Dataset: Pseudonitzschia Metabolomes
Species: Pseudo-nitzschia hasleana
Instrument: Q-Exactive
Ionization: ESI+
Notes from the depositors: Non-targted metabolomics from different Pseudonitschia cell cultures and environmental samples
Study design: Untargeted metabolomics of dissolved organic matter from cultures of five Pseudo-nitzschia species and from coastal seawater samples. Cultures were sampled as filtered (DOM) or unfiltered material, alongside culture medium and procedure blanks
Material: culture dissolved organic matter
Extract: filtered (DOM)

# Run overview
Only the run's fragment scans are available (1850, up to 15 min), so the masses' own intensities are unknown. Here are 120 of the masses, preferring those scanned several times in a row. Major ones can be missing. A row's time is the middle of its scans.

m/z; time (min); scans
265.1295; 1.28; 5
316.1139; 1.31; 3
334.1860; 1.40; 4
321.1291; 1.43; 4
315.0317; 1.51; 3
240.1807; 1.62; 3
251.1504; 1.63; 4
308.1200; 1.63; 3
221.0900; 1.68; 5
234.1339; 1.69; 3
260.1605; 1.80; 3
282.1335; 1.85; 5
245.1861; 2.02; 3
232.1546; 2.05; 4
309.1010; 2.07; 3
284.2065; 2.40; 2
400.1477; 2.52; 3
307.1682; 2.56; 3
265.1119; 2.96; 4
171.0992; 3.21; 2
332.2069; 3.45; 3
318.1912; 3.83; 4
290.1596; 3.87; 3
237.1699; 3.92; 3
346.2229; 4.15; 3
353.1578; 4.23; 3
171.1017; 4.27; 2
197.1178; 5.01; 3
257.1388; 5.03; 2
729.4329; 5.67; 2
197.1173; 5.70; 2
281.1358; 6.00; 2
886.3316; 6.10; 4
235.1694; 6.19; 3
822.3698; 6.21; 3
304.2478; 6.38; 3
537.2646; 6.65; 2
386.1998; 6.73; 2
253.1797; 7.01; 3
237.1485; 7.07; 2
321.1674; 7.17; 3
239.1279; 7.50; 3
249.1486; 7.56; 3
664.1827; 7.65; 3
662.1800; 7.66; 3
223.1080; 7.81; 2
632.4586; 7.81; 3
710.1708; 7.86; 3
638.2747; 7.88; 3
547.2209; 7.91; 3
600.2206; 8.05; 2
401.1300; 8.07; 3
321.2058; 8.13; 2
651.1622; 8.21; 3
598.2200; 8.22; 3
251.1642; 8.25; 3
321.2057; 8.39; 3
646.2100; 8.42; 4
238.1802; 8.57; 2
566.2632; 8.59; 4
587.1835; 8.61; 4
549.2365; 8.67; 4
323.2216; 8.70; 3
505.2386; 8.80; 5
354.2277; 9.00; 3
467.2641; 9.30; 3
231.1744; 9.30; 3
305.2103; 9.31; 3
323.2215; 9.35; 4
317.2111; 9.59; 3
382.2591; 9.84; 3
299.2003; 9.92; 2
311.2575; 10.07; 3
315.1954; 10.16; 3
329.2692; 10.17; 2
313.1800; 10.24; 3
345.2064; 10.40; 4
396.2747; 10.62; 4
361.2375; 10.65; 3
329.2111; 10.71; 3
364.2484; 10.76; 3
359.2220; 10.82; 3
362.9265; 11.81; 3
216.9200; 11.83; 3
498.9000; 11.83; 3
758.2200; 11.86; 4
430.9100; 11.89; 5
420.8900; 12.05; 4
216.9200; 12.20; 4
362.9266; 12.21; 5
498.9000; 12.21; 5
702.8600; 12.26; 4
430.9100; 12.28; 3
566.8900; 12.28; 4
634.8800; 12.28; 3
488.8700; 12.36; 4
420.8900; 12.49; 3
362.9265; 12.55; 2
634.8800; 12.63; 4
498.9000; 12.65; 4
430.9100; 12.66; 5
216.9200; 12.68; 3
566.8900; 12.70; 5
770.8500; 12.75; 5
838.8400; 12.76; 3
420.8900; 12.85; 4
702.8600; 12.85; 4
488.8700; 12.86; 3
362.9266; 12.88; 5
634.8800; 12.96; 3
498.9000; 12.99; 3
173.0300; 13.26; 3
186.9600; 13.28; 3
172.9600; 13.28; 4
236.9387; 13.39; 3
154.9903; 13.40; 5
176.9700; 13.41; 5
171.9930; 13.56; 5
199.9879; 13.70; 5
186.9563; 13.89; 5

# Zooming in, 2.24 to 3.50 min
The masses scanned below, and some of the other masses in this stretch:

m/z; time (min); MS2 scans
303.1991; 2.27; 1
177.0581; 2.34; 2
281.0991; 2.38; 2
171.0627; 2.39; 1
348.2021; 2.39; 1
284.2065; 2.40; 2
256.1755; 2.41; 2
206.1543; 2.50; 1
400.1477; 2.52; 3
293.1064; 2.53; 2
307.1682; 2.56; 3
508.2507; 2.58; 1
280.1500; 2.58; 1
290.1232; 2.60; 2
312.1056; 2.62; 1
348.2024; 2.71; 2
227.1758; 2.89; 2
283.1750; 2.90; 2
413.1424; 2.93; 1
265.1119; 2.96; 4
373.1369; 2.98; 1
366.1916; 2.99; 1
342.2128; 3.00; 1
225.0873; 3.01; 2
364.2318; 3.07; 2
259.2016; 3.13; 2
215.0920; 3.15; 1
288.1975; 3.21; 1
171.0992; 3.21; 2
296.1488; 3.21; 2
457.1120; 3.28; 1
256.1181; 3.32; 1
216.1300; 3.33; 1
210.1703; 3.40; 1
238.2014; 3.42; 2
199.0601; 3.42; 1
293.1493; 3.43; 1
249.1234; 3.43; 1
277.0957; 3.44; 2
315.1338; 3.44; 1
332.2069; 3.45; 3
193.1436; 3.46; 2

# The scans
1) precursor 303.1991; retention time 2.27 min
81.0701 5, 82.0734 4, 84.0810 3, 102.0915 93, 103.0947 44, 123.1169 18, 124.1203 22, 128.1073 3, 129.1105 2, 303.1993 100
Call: Ion formula probably C15H28NO5+. What was isolated is the M+1 isotope of that ion. Confidence 0.74.

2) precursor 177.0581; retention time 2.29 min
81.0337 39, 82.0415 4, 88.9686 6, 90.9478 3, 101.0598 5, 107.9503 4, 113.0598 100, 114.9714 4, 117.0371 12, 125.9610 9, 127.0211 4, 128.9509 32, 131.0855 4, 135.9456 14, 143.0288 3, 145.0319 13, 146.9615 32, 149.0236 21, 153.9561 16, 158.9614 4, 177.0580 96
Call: Neutral losses: CH4O to 145.0319, C2H4O2 to 117.0371. Low-mass fragments fit 113.0598 C6H9O2+, 101.0598 C5H9O2+. No confident formula. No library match.

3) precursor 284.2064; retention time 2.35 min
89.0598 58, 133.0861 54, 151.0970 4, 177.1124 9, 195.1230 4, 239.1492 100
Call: Tentatively 3,6,9,12,15-Pentaoxaheptadecan-1-ol, CCOCCOCCOCCOCCOCCO (C12H26O6, [M+NH4]+). Confidence 0.55. Likely class: Organooxygen compounds.
Assigned peaks: 89.0598 C4H9O2+; 133.0861 C6H13O3+; 195.1230 C8H19O5+ (loss of C4H11NO); 239.1492 C10H23O6+ (loss of C2H7N)
Ranked candidates for C12H26O6 [M+NH4]+: 55% 3,6,9,12,15-Pentaoxaheptadecan-1-ol, CCOCCOCCOCCOCCOCCO; 45% something else

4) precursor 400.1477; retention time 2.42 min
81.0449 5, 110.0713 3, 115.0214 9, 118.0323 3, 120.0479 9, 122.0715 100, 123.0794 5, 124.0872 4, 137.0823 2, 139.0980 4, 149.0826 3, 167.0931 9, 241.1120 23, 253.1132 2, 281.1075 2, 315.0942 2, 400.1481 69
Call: Low-mass fragments fit 167.0931 C7H11N4O+, 122.0715 C6H8N3+, 81.0449 C4H5N2+. No confident formula. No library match.

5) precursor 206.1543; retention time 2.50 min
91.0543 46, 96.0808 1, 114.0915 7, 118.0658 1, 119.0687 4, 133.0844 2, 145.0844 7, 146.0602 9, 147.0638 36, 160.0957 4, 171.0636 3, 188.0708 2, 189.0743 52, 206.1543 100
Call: Composition C13H20NO+; not identified further. This scan alone may not settle the call.

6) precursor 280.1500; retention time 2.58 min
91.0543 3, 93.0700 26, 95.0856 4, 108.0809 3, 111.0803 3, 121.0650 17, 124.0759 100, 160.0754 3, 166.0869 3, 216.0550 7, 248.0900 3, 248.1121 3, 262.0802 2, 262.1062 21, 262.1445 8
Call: Low-mass fragments fit 121.0650 C8H9O+. Candidate ion formulas, none certain: C10H22N3O6+, score 0.27. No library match.

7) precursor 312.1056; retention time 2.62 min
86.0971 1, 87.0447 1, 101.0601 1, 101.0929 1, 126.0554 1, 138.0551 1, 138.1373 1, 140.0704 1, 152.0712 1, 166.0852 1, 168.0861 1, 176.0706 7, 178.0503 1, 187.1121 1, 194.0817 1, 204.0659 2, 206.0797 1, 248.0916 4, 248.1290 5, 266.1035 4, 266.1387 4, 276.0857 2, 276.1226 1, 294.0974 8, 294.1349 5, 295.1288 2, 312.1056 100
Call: Ion formula probably C12H19NNaO7+. This ion alone may not settle the call.

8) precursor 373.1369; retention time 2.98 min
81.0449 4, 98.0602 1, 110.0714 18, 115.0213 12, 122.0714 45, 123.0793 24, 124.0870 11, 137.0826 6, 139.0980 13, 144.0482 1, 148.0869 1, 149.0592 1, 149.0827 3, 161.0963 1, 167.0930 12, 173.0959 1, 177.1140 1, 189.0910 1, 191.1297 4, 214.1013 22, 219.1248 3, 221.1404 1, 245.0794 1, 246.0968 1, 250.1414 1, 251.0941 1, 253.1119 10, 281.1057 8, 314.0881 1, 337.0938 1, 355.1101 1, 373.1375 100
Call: Ion formula probably C17H22N2NaO6+. This ion alone may not settle the call.

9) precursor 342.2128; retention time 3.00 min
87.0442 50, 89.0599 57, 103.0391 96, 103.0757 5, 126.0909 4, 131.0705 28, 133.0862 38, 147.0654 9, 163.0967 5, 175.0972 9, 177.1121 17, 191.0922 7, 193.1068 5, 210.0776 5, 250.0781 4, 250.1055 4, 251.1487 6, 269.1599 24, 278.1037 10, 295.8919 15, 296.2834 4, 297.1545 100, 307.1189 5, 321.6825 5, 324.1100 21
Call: [M+NH4]+ of C14H28O8; a weak lead is CCOC(=O)COCCOCCOCCOCCOCCO or something close to it. Confidence 0.51.
Assigned peaks: 87.0442 C4H7O2+; 89.0599 C4H9O2+; 103.0391 C4H7O3+; 103.0757 C5H11O2+; 131.0705 C6H11O3+; 133.0862 C6H13O3+; 147.0654 C6H11O4+; 163.0967 C7H15O4+ (loss of C7H17NO4); 175.0972 C8H15O4+; 177.1121 C8H17O4+ (loss of C6H15NO4); 193.1068 C8H17O5+ (loss of C6H15NO3); 251.1487 C11H23O6+ (loss of C3H9NO2); 269.1599 C11H25O7+ (loss of C3H7NO); 297.1545 C12H25O8+ (loss of C2H7N)
Ranked candidates for C14H28O8 [M+NH4]+: 42% CCOC(=O)COCCOCCOCCOCCOCCO; 58% something else

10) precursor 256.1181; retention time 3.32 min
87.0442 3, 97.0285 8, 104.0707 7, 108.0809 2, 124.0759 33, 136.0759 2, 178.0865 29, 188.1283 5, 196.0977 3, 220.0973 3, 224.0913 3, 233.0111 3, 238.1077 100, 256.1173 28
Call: C12H18NO5+; most likely C12H17NO5 as [M+H]+. No structure assigned. Confidence 0.74.
Assigned peaks: 97.0285 C5H5O2+ (loss of C7H13NO3); 104.0707 C4H10NO2+ (loss of C8H8O3); 124.0759 C7H10NO+ (loss of C5H8O4); 178.0865 C10H12NO2+ (loss of C2H6O3); 238.1077 C12H16NO4+ (loss of H2O); 256.1173 C12H18NO5+ (precursor)
Ranked candidates for C12H17NO5 [M+H]+: 23% Rubrobramide, CC(C)CC12NC(=O)C3(O)C(=O)CC(C)(OC13)O2; 4% CCC(C)C12NC(=O)C3(O)C(=O)CC(C)(OC31)O2; 4% COC(=O)CCC1C(=O)NC2(C)OC(=O)CC12C; 69% something else

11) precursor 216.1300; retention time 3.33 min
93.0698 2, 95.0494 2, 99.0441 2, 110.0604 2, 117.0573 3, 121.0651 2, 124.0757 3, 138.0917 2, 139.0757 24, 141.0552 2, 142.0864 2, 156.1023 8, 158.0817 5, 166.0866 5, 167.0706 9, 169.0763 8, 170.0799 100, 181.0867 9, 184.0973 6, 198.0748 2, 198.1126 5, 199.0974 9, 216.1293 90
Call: No confident formula. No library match.

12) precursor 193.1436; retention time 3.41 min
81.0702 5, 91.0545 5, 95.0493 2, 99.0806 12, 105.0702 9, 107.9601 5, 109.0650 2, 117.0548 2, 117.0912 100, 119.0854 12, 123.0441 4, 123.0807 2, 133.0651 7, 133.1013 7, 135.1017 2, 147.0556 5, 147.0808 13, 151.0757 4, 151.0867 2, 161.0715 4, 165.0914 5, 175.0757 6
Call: C9H21O4+; most likely C9H20O4 as [M+H]+. No structure assigned. Confidence 0.97. Likely class: Organooxygen compounds.
Assigned peaks: 81.0702 C6H9+; 91.0545 C7H7+; 99.0806 C6H11O+; 105.0702 C8H9+; 117.0912 C6H13O2+ (loss of C3H8O2)

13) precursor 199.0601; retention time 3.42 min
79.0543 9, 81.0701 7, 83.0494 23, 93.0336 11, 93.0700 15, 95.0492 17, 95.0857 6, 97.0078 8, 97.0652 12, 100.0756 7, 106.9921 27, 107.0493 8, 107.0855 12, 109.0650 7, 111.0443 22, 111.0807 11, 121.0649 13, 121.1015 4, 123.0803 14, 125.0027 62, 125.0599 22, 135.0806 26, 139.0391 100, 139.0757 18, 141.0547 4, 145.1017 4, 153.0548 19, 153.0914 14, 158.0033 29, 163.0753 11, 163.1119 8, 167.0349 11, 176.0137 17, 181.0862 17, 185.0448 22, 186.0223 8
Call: C9H11O5+; most likely C9H10O5 as [M+H]+. No structure assigned. Confidence 0.85.
Assigned peaks: 79.0543 C6H7+ (loss of C3H4O5); 81.0701 C6H9+ (loss of C3H2O5); 83.0494 C5H7O+ (loss of C4H4O4); 93.0336 C6H5O+ (loss of C3H6O4); 93.0700 C7H9+ (loss of C2H2O5); 95.0492 C6H7O+ (loss of C3H4O4); 97.0652 C6H9O+ (loss of C3H2O4); 107.0493 C7H7O+ (loss of C2H4O4); 109.0650 C7H9O+ (loss of C2H2O4); 111.0443 C6H7O2+ (loss of C3H4O3); 111.0807 C7H11O+ (loss of C2O4); 121.0649 C8H9O+ (loss of CH2O4); 125.0599 C7H9O2+ (loss of C2H2O3); 139.0391 C7H7O3+ (loss of C2H4O2); 153.0548 C8H9O3+ (loss of CH2O2); 167.0349 C8H7O4+ (loss of CH4O); 185.0448 C8H9O5+ (loss of CH2)

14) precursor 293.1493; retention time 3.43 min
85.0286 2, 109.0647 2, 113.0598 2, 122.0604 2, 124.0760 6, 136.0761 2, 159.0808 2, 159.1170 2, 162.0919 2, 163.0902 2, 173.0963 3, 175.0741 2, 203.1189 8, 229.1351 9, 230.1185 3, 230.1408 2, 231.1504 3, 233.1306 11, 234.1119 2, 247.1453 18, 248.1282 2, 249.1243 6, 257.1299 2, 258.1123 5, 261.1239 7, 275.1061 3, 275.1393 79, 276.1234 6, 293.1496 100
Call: Composition C15H21N2O4+; not identified further. Confidence 1.00.
Assigned peaks: 124.0760 C7H10NO+ (loss of C8H11NO3); 203.1189 C12H15N2O+ (loss of C3H6O3); 247.1453 C14H19N2O2+ (loss of CH2O2); 249.1243 C13H17N2O3+ (loss of C2H4O); 258.1123 C15H16NO3+ (loss of H2O + NH3); 261.1239 C14H17N2O3+ (loss of CH4O); 275.1393 C15H19N2O3+ (loss of H2O); 276.1234 C15H18NO4+ (loss of NH3); 293.1496 C15H21N2O4+ (precursor)

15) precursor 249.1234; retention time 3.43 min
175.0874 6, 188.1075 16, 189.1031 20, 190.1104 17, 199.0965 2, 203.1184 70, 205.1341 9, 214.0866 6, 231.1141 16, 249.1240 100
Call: C13H17N2O3+; most likely C13H16N2O3 as [M+H]+. No structure assigned. Confidence 0.70.
Assigned peaks: 175.0874 C10H11N2O+ (loss of C3H6O2); 188.1075 C12H14NO+ (loss of CH3NO2); 189.1031 C11H13N2O+ (loss of C2H4O2); 190.1104 C11H14N2O+•; 203.1184 C12H15N2O+ (loss of CH2O2); 205.1341 C12H17N2O+ (loss of CO2); 214.0866 C13H12NO2+ (loss of H2O + NH3); 249.1240 C13H17N2O3+ (precursor)

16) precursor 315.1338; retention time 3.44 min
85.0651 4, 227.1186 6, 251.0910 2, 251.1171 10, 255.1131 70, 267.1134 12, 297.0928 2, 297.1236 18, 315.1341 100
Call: Level 3: related to the [M+H]+ ion of 3-phenyl-3-(pyridin-2-yl)propanoic acid, O=C(O)CC(c1ccccc1)c1ccccn1, with +C3H5NO2 (+87.0320 Da). Formula C17H18N2O4, [M+H]+. Treat the relationship as a lead only.
Assigned peaks: 255.1131 C15H15N2O2+ (loss of C2H4O2); 267.1134 C16H15N2O2+ (loss of CH4O2); 297.1236 C17H17N2O3+ (loss of H2O); 315.1341 C17H19N2O4+ (precursor)

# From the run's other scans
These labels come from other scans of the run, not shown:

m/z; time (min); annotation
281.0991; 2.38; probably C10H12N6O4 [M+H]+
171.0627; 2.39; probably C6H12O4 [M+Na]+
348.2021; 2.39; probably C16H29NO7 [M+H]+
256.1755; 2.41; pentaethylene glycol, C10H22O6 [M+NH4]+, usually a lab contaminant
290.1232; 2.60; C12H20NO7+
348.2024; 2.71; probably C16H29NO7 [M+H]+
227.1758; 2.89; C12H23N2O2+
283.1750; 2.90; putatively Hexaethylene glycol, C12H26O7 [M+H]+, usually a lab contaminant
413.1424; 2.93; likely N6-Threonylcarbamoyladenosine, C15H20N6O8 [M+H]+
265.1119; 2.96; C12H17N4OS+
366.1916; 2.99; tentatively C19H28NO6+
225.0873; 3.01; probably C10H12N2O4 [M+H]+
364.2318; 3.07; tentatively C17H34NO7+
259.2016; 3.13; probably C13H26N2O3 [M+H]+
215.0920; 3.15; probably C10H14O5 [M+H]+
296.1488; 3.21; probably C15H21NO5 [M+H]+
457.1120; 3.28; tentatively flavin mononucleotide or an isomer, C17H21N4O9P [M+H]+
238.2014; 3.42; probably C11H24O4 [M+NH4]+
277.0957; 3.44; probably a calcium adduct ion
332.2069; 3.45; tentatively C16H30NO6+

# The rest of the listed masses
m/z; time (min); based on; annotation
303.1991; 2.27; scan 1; perhaps an isotope peak of C15H28NO5+
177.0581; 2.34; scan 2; unassigned
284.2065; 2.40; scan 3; tentatively 3,6,9,12,15-Pentaoxaheptadecan-1-ol, C12H26O6 [M+NH4]+, usually a lab contaminant
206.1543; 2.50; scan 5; probably C13H20NO+
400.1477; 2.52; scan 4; unassigned
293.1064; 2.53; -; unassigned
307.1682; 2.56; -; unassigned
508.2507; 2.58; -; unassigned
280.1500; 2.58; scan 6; unassigned
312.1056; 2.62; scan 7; tentatively C12H19NNaO7+
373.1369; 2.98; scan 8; tentatively C17H22N2NaO6+
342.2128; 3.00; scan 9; tentatively CCOC(=O)COCCOCCOCCOCCOCCO or an isomer, C14H28O8 [M+NH4]+, usually a lab contaminant
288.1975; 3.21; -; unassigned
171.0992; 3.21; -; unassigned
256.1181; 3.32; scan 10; probably C12H17NO5 [M+H]+
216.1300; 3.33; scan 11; unassigned
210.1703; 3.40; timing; probably [M+NH4]+ of the molecule that gives 193.1436 (C9H20O4)
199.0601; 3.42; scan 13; probably C9H10O5 [M+H]+
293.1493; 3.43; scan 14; C15H21N2O4+
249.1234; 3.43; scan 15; probably C13H16N2O3 [M+H]+
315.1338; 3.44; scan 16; probably C17H18N2O4 [M+H]+
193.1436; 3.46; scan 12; probably C9H20O4 [M+H]+

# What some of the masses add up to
- At 3.46 min, 2 masses probably come from one molecule, C9H20O4: 193.1436 [M+H]+ and 210.1703 [M+NH4]+.